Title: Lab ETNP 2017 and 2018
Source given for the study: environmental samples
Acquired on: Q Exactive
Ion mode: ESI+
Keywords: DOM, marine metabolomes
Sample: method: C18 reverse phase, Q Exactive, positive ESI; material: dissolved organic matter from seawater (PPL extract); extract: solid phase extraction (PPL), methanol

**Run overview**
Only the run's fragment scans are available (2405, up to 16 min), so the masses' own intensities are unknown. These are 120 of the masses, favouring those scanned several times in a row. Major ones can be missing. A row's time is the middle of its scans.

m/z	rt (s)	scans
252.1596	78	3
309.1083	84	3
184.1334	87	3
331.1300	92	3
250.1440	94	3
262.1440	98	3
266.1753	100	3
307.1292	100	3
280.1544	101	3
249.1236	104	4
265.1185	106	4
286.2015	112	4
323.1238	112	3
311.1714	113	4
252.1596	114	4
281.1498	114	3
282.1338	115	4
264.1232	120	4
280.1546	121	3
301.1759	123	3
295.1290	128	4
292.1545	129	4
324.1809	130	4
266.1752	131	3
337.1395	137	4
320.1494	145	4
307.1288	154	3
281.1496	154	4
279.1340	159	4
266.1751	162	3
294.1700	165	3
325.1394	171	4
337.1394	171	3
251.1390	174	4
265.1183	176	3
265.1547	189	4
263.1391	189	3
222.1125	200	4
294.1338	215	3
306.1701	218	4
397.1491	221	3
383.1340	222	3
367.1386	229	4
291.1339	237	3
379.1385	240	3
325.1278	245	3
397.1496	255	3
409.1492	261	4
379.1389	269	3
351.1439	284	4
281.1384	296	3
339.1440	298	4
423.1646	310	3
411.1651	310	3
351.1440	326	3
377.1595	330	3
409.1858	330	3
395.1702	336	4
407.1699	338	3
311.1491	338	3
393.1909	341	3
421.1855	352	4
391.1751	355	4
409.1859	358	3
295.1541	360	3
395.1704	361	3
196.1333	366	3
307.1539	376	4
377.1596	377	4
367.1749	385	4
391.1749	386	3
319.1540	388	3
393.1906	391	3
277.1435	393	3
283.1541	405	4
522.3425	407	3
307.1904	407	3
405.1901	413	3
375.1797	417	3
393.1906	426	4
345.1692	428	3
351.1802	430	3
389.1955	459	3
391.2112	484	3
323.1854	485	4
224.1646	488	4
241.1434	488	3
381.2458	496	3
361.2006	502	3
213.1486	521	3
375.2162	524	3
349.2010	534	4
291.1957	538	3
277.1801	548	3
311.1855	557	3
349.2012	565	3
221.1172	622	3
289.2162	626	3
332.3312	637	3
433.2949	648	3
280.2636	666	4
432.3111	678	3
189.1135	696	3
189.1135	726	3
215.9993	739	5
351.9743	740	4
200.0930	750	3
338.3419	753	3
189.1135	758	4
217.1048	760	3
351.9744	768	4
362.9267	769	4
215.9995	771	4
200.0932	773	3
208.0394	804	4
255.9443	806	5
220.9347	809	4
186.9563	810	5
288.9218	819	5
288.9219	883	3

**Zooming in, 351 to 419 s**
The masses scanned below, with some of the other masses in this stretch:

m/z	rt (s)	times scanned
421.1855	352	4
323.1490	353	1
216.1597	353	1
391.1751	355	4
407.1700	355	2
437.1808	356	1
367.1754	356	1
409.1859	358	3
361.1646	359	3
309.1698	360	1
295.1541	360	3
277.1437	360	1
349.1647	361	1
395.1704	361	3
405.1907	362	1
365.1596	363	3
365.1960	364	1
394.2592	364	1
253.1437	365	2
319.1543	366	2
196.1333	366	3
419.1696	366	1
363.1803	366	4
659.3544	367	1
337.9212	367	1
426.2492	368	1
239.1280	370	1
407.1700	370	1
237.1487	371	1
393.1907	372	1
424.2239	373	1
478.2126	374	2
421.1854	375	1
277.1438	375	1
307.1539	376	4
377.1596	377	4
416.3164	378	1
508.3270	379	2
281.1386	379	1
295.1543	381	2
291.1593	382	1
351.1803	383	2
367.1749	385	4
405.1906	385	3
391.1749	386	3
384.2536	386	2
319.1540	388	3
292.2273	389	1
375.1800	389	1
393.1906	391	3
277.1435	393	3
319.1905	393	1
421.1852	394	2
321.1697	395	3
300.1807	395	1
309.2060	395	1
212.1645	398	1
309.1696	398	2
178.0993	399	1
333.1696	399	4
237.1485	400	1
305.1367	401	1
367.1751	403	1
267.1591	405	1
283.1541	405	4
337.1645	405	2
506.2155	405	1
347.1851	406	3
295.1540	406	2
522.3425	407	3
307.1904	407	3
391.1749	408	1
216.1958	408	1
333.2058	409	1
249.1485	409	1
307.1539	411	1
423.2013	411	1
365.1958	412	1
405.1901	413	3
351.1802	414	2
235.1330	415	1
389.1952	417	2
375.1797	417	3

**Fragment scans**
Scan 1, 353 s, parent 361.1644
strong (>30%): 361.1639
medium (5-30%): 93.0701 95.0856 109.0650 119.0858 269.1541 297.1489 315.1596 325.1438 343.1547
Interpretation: Composition C20H25O6+; not identified further. Confidence 1.00.
Peak assignments:
  93.0701 C7H9+
  95.0856 C7H11+
  109.0650 C7H9O+
  119.0858 C9H11+
  269.1541 C18H21O2+ (loss of C2H4O4)
  297.1489 C19H21O3+ (loss of CH2O2 + H2O)
  315.1596 C19H23O4+ (loss of CH2O2)
  325.1438 C20H21O4+ (loss of 2 H2O)
  343.1547 C20H23O5+ (loss of H2O)
  361.1639 C20H25O6+ precursor

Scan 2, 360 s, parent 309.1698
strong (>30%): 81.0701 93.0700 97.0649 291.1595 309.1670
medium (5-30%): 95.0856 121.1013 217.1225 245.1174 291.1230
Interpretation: Composition C17H25O5+; not identified further. Confidence 0.99.
Peak assignments:
  81.0701 C6H9+
  93.0700 C7H9+
  95.0856 C7H11+
  97.0649 C6H9O+
  217.1225 C14H17O2+ (loss of C3H8O3)
  245.1174 C15H17O3+
  291.1595 C17H23O4+ (loss of H2O)
  309.1670 C17H25O5+ precursor

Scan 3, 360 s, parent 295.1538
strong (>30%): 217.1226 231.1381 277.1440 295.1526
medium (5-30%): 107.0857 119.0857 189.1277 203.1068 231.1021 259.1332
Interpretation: Ion C16H23O5+, likely [M+H]+ of C16H22O5; structure open. Confidence 0.98.
Peak assignments:
  107.0857 C8H11+
  119.0857 C9H11+
  189.1277 C13H17O+
  203.1068 C13H15O2+ (loss of C3H8O3)
  217.1226 C14H17O2+ (loss of C2H6O3)
  231.1021 C14H15O3+
  231.1381 C15H19O2+ (loss of CH2O2 + H2O)
  259.1332 C16H19O3+ (loss of 2 H2O)
  277.1440 C16H21O4+ (loss of H2O)
  295.1526 C16H23O5+ precursor

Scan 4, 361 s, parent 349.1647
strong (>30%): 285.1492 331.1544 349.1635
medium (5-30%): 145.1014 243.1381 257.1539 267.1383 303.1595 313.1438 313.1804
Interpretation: Composition C19H25O6+; not identified further. Confidence 1.00.
Peak assignments:
  243.1381 C16H19O2+
  257.1539 C17H21O2+ (loss of C2H4O4)
  267.1383 C18H19O2+
  285.1492 C18H21O3+ (loss of CH2O2 + H2O)
  303.1595 C18H23O4+ (loss of CH2O2)
  313.1438 C19H21O4+ (loss of 2 H2O)
  331.1544 C19H23O5+ (loss of H2O)
  349.1635 C19H25O6+ precursor

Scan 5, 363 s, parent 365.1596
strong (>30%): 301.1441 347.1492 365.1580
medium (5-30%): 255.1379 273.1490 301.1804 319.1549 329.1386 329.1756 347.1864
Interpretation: Ion C19H25O7+, likely [M+H]+ of C19H24O7; structure open. Confidence 0.87.
Peak assignments:
  255.1379 C17H19O2+
  273.1490 C17H21O3+ (loss of C2H4O4)
  301.1441 C18H21O4+ (loss of CH2O2 + H2O)
  319.1549 C18H23O5+ (loss of CH2O2)
  329.1386 C19H21O5+ (loss of 2 H2O)
  347.1492 C19H23O6+ (loss of H2O)
  365.1580 C19H25O7+ precursor

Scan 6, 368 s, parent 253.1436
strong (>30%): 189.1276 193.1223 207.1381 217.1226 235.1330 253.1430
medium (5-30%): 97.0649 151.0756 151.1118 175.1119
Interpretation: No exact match. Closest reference: artemisinin, CC1CCC2C(C)C(=O)OC3OC4(C)CCC1C32OO4 ([M+H-H2O]+ 265.1434), shifted by -12.0000 (-C). (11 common, 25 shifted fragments) That gives C14H21O4+. The scaffold is a hypothesis.
Peak assignments:
  97.0649 C6H9O+
  151.0756 C9H11O2+
  151.1118 C10H15O+
  175.1119 C12H15O+ (loss of C2H6O3)
  189.1276 C13H17O+ (loss of CH2O2 + H2O)
  193.1223 C12H17O2+ (loss of C2H4O2)
  207.1381 C13H19O2+ (loss of CH2O2)
  217.1226 C14H17O2+ (loss of 2 H2O)
  235.1330 C14H19O3+ (loss of H2O)
  253.1430 C14H21O4+ precursor

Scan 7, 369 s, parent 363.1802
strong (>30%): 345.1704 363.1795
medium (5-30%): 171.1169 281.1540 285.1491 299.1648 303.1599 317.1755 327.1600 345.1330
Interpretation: Ion C20H27O6+, likely [M+H]+ of C20H26O6; structure open. Confidence 0.92.
Peak assignments:
  171.1169 C13H15+
  281.1540 C19H21O2+
  285.1491 C18H21O3+ (loss of C2H6O3)
  299.1648 C19H23O3+ (loss of CH2O2 + H2O)
  303.1599 C18H23O4+ (loss of C2H4O2)
  317.1755 C19H25O4+ (loss of CH2O2)
  327.1600 C20H23O4+ (loss of 2 H2O)
  345.1704 C20H25O5+ (loss of H2O)
  363.1795 C20H27O6+ precursor

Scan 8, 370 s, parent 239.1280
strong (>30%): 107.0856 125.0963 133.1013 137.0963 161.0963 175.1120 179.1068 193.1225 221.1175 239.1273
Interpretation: Ion C13H19O4+, likely [M+H]+ of C13H18O4; structure open. Confidence 0.95.
Peak assignments:
  107.0856 C8H11+
  125.0963 C8H13O+
  137.0963 C9H13O+
  161.0963 C11H13O+ (loss of C2H6O3)
  175.1120 C12H15O+ (loss of CH2O2 + H2O)
  179.1068 C11H15O2+ (loss of C2H4O2)
  193.1225 C12H17O2+ (loss of CH2O2)
  221.1175 C13H17O3+ (loss of H2O)
  239.1273 C13H19O4+ precursor

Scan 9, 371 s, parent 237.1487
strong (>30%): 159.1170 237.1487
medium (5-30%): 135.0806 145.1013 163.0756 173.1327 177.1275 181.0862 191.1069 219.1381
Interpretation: Ion C14H21O3+, likely [M+H]+ of C14H20O3; structure open. Confidence 0.90.
Peak assignments:
  135.0806 C9H11O+
  159.1170 C12H15+ (loss of C2H6O3)
  163.0756 C10H11O2+ (loss of C4H10O)
  173.1327 C13H17+ (loss of CH2O2 + H2O)
  177.1275 C12H17O+ (loss of C2H4O2)
  181.0862 C10H13O3+ (loss of C4H8)
  191.1069 C12H15O2+ (loss of C2H6O)
  219.1381 C14H19O2+ (loss of H2O)
  237.1487 C14H21O3+ precursor

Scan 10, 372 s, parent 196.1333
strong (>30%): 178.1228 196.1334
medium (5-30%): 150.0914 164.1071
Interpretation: Composition C11H18NO2+; not identified further. Confidence 1.00.
Peak assignments:
  150.0914 C9H12NO+ (loss of C2H6O)
  164.1071 C10H14NO+ (loss of CH4O)
  178.1228 C11H16NO+ (loss of H2O)
  196.1334 C11H18NO2+ precursor

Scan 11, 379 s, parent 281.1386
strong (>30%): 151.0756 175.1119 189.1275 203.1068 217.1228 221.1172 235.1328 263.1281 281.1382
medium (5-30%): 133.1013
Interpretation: Ion C15H21O5+, likely [M+H]+ of C15H20O5; structure open. Confidence 0.94.
Peak assignments:
  151.0756 C9H11O2+
  175.1119 C12H15O+
  189.1275 C13H17O+ (loss of C2H4O4)
  203.1068 C13H15O2+ (loss of C2H6O3)
  217.1228 C14H17O2+ (loss of CH2O2 + H2O)
  221.1172 C13H17O3+ (loss of C2H4O2)
  235.1328 C14H19O3+ (loss of CH2O2)
  263.1281 C15H19O4+ (loss of H2O)
  281.1382 C15H21O5+ precursor

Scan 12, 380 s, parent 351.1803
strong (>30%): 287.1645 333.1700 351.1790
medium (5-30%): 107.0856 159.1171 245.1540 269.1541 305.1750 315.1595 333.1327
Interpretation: Ion C19H27O6+, likely [M+H]+ of C19H26O6; structure open. Confidence 0.92.
Peak assignments:
  107.0856 C8H11+
  159.1171 C12H15+
  245.1540 C16H21O2+
  269.1541 C18H21O2+
  287.1645 C18H23O3+ (loss of CH2O2 + H2O)
  305.1750 C18H25O4+ (loss of CH2O2)
  315.1595 C19H23O4+ (loss of 2 H2O)
  333.1700 C19H25O5+ (loss of H2O)
  351.1790 C19H27O6+ precursor

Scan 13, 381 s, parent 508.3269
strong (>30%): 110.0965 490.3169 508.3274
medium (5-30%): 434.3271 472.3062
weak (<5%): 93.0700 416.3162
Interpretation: Composition C28H46NO7+; not identified further. Confidence 1.00.
Peak assignments:
  93.0700 C7H9+
  110.0965 C7H12N+
  416.3162 C26H42NO3+ (loss of C2H4O4)
  434.3271 C26H44NO4+ (loss of C2H2O3)
  472.3062 C28H42NO5+ (loss of 2 H2O)
  490.3169 C28H44NO6+ (loss of H2O)
  508.3274 C28H46NO7+ precursor

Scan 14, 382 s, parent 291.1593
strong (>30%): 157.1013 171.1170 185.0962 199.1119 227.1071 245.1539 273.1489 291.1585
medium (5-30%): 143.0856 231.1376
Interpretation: Composition C17H23O4+; not identified further. Confidence 1.00.
Peak assignments:
  143.0856 C11H11+
  157.1013 C12H13+
  171.1170 C13H15+
  185.0962 C13H13O+
  199.1119 C14H15O+ (loss of C3H8O3)
  227.1071 C15H15O2+
  231.1376 C15H19O2+ (loss of C2H4O2)
  245.1539 C16H21O2+ (loss of CH2O2)
  273.1489 C17H21O3+ (loss of H2O)
  291.1585 C17H23O4+ precursor

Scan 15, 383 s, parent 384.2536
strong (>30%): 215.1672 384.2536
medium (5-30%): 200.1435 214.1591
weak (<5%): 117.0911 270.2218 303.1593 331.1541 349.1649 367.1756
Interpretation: Composition C24H34NO3+; not identified further. Confidence 0.91.
Peak assignments:
  117.0911 C6H13O2+
  200.1435 C14H18N+
  214.1591 C15H20N+
  215.1672 C15H21N+•
  270.2218 C19H28N+
  384.2536 C24H34NO3+ precursor

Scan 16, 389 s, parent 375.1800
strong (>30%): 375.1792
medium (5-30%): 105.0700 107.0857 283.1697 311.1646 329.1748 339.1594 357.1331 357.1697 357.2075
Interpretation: Composition C21H27O6+; not identified further. Confidence 0.99.
Peak assignments:
  105.0700 C8H9+
  107.0857 C8H11+
  283.1697 C19H23O2+ (loss of C2H4O4)
  311.1646 C20H23O3+ (loss of CH2O2 + H2O)
  329.1748 C20H25O4+ (loss of CH2O2)
  339.1594 C21H23O4+ (loss of 2 H2O)
  357.1697 C21H25O5+ (loss of H2O)
  375.1792 C21H27O6+ precursor

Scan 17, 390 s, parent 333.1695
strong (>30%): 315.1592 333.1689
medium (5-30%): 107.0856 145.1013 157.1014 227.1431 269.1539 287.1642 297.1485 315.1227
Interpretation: Composition C19H25O5+; not identified further. Confidence 1.00.
Peak assignments:
  107.0856 C8H11+
  157.1014 C12H13+
  227.1431 C16H19O+
  269.1539 C18H21O2+ (loss of CH2O2 + H2O)
  287.1642 C18H23O3+ (loss of CH2O2)
  297.1485 C19H21O3+ (loss of 2 H2O)
  315.1592 C19H23O4+ (loss of H2O)
  333.1689 C19H25O5+ precursor

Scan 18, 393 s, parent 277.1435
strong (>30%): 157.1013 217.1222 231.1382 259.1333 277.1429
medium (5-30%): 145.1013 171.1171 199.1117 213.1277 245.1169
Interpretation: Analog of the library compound (CC(C(=O)O)=C1CCC2(C)CCC(=O)C(C)C2C1=O); mass difference +12.0000, +C. 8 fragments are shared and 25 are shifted. So [M+H]+ of C16H20O4. Treat the relationship as a lead only.
Peak assignments:
  157.1013 C12H13+
  171.1171 C13H15+
  213.1277 C15H17O+ (loss of CH2O2 + H2O)
  217.1222 C14H17O2+ (loss of C2H4O2)
  231.1382 C15H19O2+ (loss of CH2O2)
  259.1333 C16H19O3+ (loss of H2O)
  277.1429 C16H21O4+ precursor

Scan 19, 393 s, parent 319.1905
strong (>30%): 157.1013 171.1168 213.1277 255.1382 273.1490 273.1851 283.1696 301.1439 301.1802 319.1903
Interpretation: Composition C19H27O4+; not identified further. Confidence 1.00.
Peak assignments:
  157.1013 C12H13+
  171.1168 C13H15+
  213.1277 C15H17O+
  255.1382 C17H19O2+
  273.1490 C17H21O3+ (loss of C2H6O)
  273.1851 C18H25O2+ (loss of CH2O2)
  283.1696 C19H23O2+ (loss of 2 H2O)
  301.1802 C19H25O3+ (loss of H2O)
  319.1903 C19H27O4+ precursor

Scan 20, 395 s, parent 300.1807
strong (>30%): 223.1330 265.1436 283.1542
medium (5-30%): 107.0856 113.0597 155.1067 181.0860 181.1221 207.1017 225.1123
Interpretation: Ion C15H26NO5+, likely [M+NH4]+ of C15H22O5; structure open. Confidence 0.99.
Peak assignments:
  107.0856 C8H11+
  113.0597 C6H9O2+
  155.1067 C9H15O2+
  181.0860 C10H13O3+
  181.1221 C11H17O2+
  207.1017 C12H15O3+
  223.1330 C13H19O3+ (loss of C2H7NO2)
  225.1123 C12H17O4+ (loss of C3H9NO)
  265.1436 C15H21O4+ (loss of H2O + NH3)
  283.1542 C15H23O5+ (loss of NH3)

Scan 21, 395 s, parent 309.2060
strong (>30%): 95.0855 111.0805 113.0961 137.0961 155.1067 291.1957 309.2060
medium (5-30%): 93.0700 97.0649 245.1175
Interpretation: Composition C18H29O4+; not identified further. Confidence 0.99.
Peak assignments:
  93.0700 C7H9+
  95.0855 C7H11+
  97.0649 C6H9O+
  111.0805 C7H11O+
  113.0961 C7H13O+
  137.0961 C9H13O+
  155.1067 C9H15O2+
  291.1957 C18H27O3+ (loss of H2O)
  309.2060 C18H29O4+ precursor

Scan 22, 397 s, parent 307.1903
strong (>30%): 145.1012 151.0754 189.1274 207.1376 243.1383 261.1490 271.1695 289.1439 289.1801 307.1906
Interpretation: Composition C18H27O4+; not identified further. Confidence 1.00.
Peak assignments:
  151.0754 C9H11O2+
  189.1274 C13H17O+
  207.1376 C13H19O2+
  243.1383 C16H19O2+
  261.1490 C16H21O3+ (loss of C2H6O)
  271.1695 C18H23O2+ (loss of 2 H2O)
  289.1801 C18H25O3+ (loss of H2O)
  307.1906 C18H27O4+ precursor

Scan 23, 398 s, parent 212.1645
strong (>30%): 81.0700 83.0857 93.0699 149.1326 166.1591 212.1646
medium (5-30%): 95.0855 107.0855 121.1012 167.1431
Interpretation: Composition C12H22NO2+; not identified further. Confidence 1.00.
Peak assignments:
  81.0700 C6H9+
  83.0857 C6H11+
  93.0699 C7H9+
  95.0855 C7H11+
  107.0855 C8H11+
  149.1326 C11H17+ (loss of CH5NO2)
  166.1591 C11H20N+ (loss of CH2O2)
  167.1431 C11H19O+ (loss of CH3NO)
  212.1646 C12H22NO2+ precursor

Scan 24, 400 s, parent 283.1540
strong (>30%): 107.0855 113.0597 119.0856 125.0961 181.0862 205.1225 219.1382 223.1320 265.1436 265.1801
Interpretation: Ion C15H23O5+, likely [M+H]+ of C15H22O5; structure open. Confidence 0.92.
Peak assignments:
  107.0855 C8H11+
  113.0597 C6H9O2+
  119.0856 C9H11+
  125.0961 C8H13O+
  181.0862 C10H13O3+
  205.1225 C13H17O2+ (loss of C2H6O3)
  219.1382 C14H19O2+ (loss of CH2O2 + H2O)
  265.1436 C15H21O4+ (loss of H2O)

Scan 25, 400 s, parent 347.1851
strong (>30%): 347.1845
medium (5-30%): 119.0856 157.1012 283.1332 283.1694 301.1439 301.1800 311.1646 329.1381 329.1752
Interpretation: Composition C20H27O5+; not identified further. Confidence 1.00.
Peak assignments:
  119.0856 C9H11+
  157.1012 C12H13+
  283.1332 C18H19O3+
  283.1694 C19H23O2+ (loss of CH2O2 + H2O)
  301.1439 C18H21O4+ (loss of C2H6O)
  301.1800 C19H25O3+ (loss of CH2O2)
  311.1646 C20H23O3+ (loss of 2 H2O)
  329.1752 C20H25O4+ (loss of H2O)
  347.1845 C20H27O5+ precursor

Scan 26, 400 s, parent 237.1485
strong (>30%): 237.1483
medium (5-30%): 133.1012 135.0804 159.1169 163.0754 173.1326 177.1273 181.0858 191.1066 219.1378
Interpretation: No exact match. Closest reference: parthenolide, C=C1C(=O)OC2C1CCC(C)=CCCC1(C)OC21 ([M+H]+ 249.1485), shifted by -12.0000 (-C). 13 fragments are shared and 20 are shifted. So [M+H]+ of C14H20O3. The scaffold is a hypothesis.
Peak assignments:
  135.0804 C9H11O+
  159.1169 C12H15+ (loss of C2H6O3)
  163.0754 C10H11O2+ (loss of C4H10O)
  173.1326 C13H17+ (loss of CH2O2 + H2O)
  177.1273 C12H17O+ (loss of C2H4O2)
  191.1066 C12H15O2+ (loss of C2H6O)
  219.1378 C14H19O2+ (loss of H2O)
  237.1483 C14H21O3+ precursor

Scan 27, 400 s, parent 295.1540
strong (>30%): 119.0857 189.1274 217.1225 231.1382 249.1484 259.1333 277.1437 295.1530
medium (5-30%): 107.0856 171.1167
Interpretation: Ion C16H23O5+, likely [M+H]+ of C16H22O5; structure open. Confidence 0.82.
Chance of each structure for C16H22O5 [M+H]+:
  CC1=C(C=O)OC2OC3(C)CCC4C(C)CCC1C24OO3 (12%)
  CC=C1C(=O)OC2OC3(C)CCC4C(C)CCC1C24OO3 (3%)
  not listed (85%)
Peak assignments:
  107.0856 C8H11+
  119.0857 C9H11+
  171.1167 C13H15+
  189.1274 C13H17O+
  217.1225 C14H17O2+ (loss of C2H6O3)
  231.1382 C15H19O2+ (loss of CH2O2 + H2O)
  249.1484 C15H21O3+ (loss of CH2O2)
  259.1333 C16H19O3+ (loss of 2 H2O)
  277.1437 C16H21O4+ (loss of H2O)
  295.1530 C16H23O5+ precursor

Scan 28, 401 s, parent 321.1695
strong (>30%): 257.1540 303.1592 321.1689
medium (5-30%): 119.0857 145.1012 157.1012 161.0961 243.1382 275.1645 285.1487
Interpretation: Composition C18H25O5+; not identified further. Confidence 1.00.
Peak assignments:
  119.0857 C9H11+
  157.1012 C12H13+
  161.0961 C11H13O+
  243.1382 C16H19O2+ (loss of C2H6O3)
  257.1540 C17H21O2+ (loss of CH2O2 + H2O)
  275.1645 C17H23O3+ (loss of CH2O2)
  285.1487 C18H21O3+ (loss of 2 H2O)
  303.1592 C18H23O4+ (loss of H2O)
  321.1689 C18H25O5+ precursor

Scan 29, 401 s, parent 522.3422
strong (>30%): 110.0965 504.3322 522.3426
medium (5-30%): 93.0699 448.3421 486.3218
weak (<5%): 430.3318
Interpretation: Composition C29H48NO7+; not identified further. Confidence 1.00.
Peak assignments:
  93.0699 C7H9+
  110.0965 C7H12N+
  430.3318 C27H44NO3+ (loss of C2H4O4)
  448.3421 C27H46NO4+ (loss of C2H2O3)
  486.3218 C29H44NO5+ (loss of 2 H2O)
  504.3322 C29H46NO6+ (loss of H2O)
  522.3426 C29H48NO7+ precursor

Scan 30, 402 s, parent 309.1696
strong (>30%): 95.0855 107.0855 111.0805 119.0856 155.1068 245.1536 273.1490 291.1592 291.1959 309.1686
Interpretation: Composition C17H25O5+; not identified further. Confidence 1.00.
Peak assignments:
  95.0855 C7H11+
  107.0855 C8H11+
  111.0805 C7H11O+
  119.0856 C9H11+
  155.1068 C9H15O2+
  245.1536 C16H21O2+ (loss of CH2O2 + H2O)
  273.1490 C17H21O3+ (loss of 2 H2O)
  291.1592 C17H23O4+ (loss of H2O)
  309.1686 C17H25O5+ precursor

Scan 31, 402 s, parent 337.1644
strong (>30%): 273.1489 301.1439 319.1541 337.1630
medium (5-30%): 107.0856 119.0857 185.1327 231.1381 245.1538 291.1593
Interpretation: Ion C18H25O6+, likely [M+H]+ of C18H24O6; structure open. Confidence 0.98.
Peak assignments:
  107.0856 C8H11+
  119.0857 C9H11+
  185.1327 C14H17+
  231.1381 C15H19O2+
  245.1538 C16H21O2+ (loss of C2H4O4)
  273.1489 C17H21O3+ (loss of CH2O2 + H2O)
  291.1593 C17H23O4+ (loss of CH2O2)
  301.1439 C18H21O4+ (loss of 2 H2O)
  319.1541 C18H23O5+ (loss of H2O)
  337.1630 C18H25O6+ precursor

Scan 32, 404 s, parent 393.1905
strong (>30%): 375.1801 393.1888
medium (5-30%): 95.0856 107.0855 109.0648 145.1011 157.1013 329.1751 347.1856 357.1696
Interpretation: Ion C21H29O7+, likely [M+H]+ of C21H28O7; structure open. Confidence 0.87. Likely class: Prenol lipids.
Peak assignments:
  95.0856 C7H11+
  107.0855 C8H11+
  109.0648 C7H9O+
  157.1013 C12H13+
  329.1751 C20H25O4+ (loss of CH2O2 + H2O)
  347.1856 C20H27O5+ (loss of CH2O2)
  357.1696 C21H25O5+ (loss of 2 H2O)
  375.1801 C21H27O6+ (loss of H2O)
  393.1888 C21H29O7+ precursor

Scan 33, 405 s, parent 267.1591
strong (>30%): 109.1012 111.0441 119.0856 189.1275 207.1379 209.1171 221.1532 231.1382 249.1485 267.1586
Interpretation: Composition C15H23O4+; not identified further. Confidence 1.00.
Peak assignments:
  109.1012 C8H13+
  111.0441 C6H7O2+
  119.0856 C9H11+
  189.1275 C13H17O+ (loss of C2H6O3)
  207.1379 C13H19O2+ (loss of C2H4O2)
  209.1171 C12H17O3+ (loss of C3H6O)
  221.1532 C14H21O2+ (loss of CH2O2)
  231.1382 C15H19O2+ (loss of 2 H2O)
  249.1485 C15H21O3+ (loss of H2O)
  267.1586 C15H23O4+ precursor

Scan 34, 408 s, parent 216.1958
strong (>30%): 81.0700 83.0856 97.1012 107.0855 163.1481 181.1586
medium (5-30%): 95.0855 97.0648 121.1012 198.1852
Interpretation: Composition C12H26NO2+; not identified further. Confidence 1.00.
Peak assignments:
  81.0700 C6H9+
  83.0856 C6H11+
  95.0855 C7H11+
  97.0648 C6H9O+
  97.1012 C7H13+
  107.0855 C8H11+
  163.1481 C12H19+ (loss of 2 H2O + NH3)
  181.1586 C12H21O+ (loss of H2O + NH3)
  198.1852 C12H24NO+ (loss of H2O)

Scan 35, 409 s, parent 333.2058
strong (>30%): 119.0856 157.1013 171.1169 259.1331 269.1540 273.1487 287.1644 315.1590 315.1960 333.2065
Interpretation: Ion C20H29O4+, likely [M+H]+ of C20H28O4; structure open. Confidence 0.85.
Peak assignments:
  119.0856 C9H11+
  157.1013 C12H13+
  171.1169 C13H15+
  259.1331 C16H19O3+ (loss of C4H10O)
  269.1540 C18H21O2+
  273.1487 C17H21O3+ (loss of C3H8O)
  287.1644 C18H23O3+ (loss of C2H6O)
  315.1960 C20H27O3+ (loss of H2O)
  333.2065 C20H29O4+ precursor

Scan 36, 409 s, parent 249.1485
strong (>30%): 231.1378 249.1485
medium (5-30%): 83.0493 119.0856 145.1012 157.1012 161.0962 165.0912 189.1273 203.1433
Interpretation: Composition C15H21O3+; not identified further. Confidence 1.00. Likely class: Prenol lipids.
Peak assignments:
  83.0493 C5H7O+
  119.0856 C9H11+
  157.1012 C12H13+ (loss of C3H8O3)
  161.0962 C11H13O+ (loss of C4H8O2)
  165.0912 C10H13O2+ (loss of C5H8O)
  189.1273 C13H17O+ (loss of C2H4O2)
  203.1433 C14H19O+ (loss of CH2O2)
  231.1378 C15H19O2+ (loss of H2O)
  249.1485 C15H21O3+ precursor

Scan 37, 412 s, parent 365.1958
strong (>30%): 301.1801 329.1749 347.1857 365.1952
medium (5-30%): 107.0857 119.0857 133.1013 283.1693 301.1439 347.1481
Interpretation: Ion C20H29O6+, likely [M+H]+ of C20H28O6; structure open. Confidence 0.92.
Peak assignments:
  107.0857 C8H11+
  119.0857 C9H11+
  283.1693 C19H23O2+
  301.1439 C18H21O4+
  301.1801 C19H25O3+ (loss of CH2O2 + H2O)
  329.1749 C20H25O4+ (loss of 2 H2O)
  347.1857 C20H27O5+ (loss of H2O)
  365.1952 C20H29O6+ precursor

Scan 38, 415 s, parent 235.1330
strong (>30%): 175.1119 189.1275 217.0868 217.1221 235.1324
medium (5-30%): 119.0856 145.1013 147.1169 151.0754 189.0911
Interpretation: Composition C14H19O3+; not identified further. Confidence 1.00.
Peak assignments:
  119.0856 C9H11+
  147.1169 C11H15+ (loss of C3H4O3)
  151.0754 C9H11O2+ (loss of C5H8O)
  175.1119 C12H15O+ (loss of C2H4O2)
  189.0911 C12H13O2+ (loss of C2H6O)
  189.1275 C13H17O+ (loss of CH2O2)
  217.1221 C14H17O2+ (loss of H2O)
  235.1324 C14H19O3+ precursor

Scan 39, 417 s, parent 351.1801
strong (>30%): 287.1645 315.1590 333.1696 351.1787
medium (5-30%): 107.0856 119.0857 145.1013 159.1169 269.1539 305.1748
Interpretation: Ion C19H27O6+, likely [M+H]+ of C19H26O6; structure open. Confidence 0.89.
Peak assignments:
  107.0856 C8H11+
  119.0857 C9H11+
  159.1169 C12H15+
  269.1539 C18H21O2+
  287.1645 C18H23O3+ (loss of CH2O2 + H2O)
  305.1748 C18H25O4+ (loss of CH2O2)
  315.1590 C19H23O4+ (loss of 2 H2O)
  333.1696 C19H25O5+ (loss of H2O)
  351.1787 C19H27O6+ precursor

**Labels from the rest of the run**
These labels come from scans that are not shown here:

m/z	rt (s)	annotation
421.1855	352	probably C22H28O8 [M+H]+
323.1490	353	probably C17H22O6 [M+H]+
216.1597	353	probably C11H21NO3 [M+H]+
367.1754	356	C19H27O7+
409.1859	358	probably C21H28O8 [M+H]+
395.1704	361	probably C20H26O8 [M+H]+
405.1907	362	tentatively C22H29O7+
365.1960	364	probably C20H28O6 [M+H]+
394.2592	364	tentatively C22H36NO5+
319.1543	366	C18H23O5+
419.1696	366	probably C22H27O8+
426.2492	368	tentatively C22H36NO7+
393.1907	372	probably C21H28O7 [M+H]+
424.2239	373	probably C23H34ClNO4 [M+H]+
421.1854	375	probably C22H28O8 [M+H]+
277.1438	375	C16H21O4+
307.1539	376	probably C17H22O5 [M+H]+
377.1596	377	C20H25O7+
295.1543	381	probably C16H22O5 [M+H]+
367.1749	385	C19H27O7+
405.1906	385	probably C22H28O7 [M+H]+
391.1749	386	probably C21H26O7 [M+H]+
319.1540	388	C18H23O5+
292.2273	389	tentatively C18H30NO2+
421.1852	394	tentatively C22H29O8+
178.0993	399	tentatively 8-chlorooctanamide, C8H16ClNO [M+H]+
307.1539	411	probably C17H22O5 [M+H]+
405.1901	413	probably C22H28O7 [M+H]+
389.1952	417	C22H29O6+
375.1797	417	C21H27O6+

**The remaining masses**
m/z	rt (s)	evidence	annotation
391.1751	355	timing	probably [M+H-H2O]+ of the molecule that gives 409.1859 (C21H28O8)
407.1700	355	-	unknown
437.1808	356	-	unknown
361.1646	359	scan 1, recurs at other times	C20H25O6+ (perhaps background, or a peak's tail)
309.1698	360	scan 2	C17H25O5+
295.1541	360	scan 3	probably C16H22O5 [M+H]+
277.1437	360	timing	probably [M+H-H2O]+ of the molecule that gives 295.1541 (C16H22O5)
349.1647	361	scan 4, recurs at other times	C19H25O6+ (perhaps background, or a peak's tail)
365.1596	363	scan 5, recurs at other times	probably C19H24O7 [M+H]+ (perhaps background, or a peak's tail)
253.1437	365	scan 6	C14H21O4+
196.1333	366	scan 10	C11H18NO2+
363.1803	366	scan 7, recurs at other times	probably C20H26O6 [M+H]+ (perhaps background, or a peak's tail)
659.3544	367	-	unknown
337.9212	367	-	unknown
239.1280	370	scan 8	probably C13H18O4 [M+H]+
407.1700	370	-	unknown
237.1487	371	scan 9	probably C14H20O3 [M+H]+
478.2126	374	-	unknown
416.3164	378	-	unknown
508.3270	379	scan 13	C28H46NO7+
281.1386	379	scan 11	probably C15H20O5 [M+H]+
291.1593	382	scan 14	C17H23O4+
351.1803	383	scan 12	probably C19H26O6 [M+H]+
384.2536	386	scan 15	C24H34NO3+
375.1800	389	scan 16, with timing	probably [M+H-H2O]+ of the molecule that gives 393.1906 (C21H28O7)
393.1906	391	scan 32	probably C21H28O7 [M+H]+
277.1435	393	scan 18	probably C16H20O4 [M+H]+
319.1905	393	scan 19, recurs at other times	C19H27O4+ (perhaps background, or a peak's tail)
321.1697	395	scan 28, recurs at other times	C18H25O5+ (perhaps background, or a peak's tail)
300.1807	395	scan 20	probably C15H22O5 [M+NH4]+
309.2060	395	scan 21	C18H29O4+
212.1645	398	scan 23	C12H22NO2+
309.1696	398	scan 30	C17H25O5+
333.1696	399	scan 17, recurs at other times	C19H25O5+ (perhaps background, or a peak's tail)
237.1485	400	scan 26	probably C14H20O3 [M+H]+
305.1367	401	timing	probably [M+Na]+ of the molecule that gives 283.1541 (C15H22O5)
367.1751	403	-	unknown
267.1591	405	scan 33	C15H23O4+
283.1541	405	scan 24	probably C15H22O5 [M+H]+
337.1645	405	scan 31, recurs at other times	probably C18H24O6 [M+H]+ (perhaps background, or a peak's tail)
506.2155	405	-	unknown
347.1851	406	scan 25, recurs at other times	C20H27O5+ (perhaps background, or a peak's tail)
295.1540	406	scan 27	probably C16H22O5 [M+H]+
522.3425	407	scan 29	C29H48NO7+
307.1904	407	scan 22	C18H27O4+
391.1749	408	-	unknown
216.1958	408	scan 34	C12H26NO2+
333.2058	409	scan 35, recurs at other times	probably C20H28O4 [M+H]+ (perhaps background, or a peak's tail)
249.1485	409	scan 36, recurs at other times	C15H21O3+ (perhaps background, or a peak's tail)
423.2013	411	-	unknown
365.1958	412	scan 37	probably C20H28O6 [M+H]+
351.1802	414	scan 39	probably C19H26O6 [M+H]+
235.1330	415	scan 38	C14H19O3+

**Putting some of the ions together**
- At 358 s, 2 masses probably come from one molecule, C21H28O8: 409.1859 [M+H]+ and 391.1751 [M+H-H2O]+.
- At 360 s, 2 masses probably come from one molecule, C16H22O5: 295.1541 [M+H]+ and 277.1437 [M+H-H2O]+.
- At 391 s, 2 masses probably come from one molecule, C21H28O7: 393.1906 [M+H]+ and 375.1800 [M+H-H2O]+.
- At 405 s, 2 masses probably come from one molecule, C15H22O5: 283.1541 [M+H]+ and 305.1367 [M+Na]+.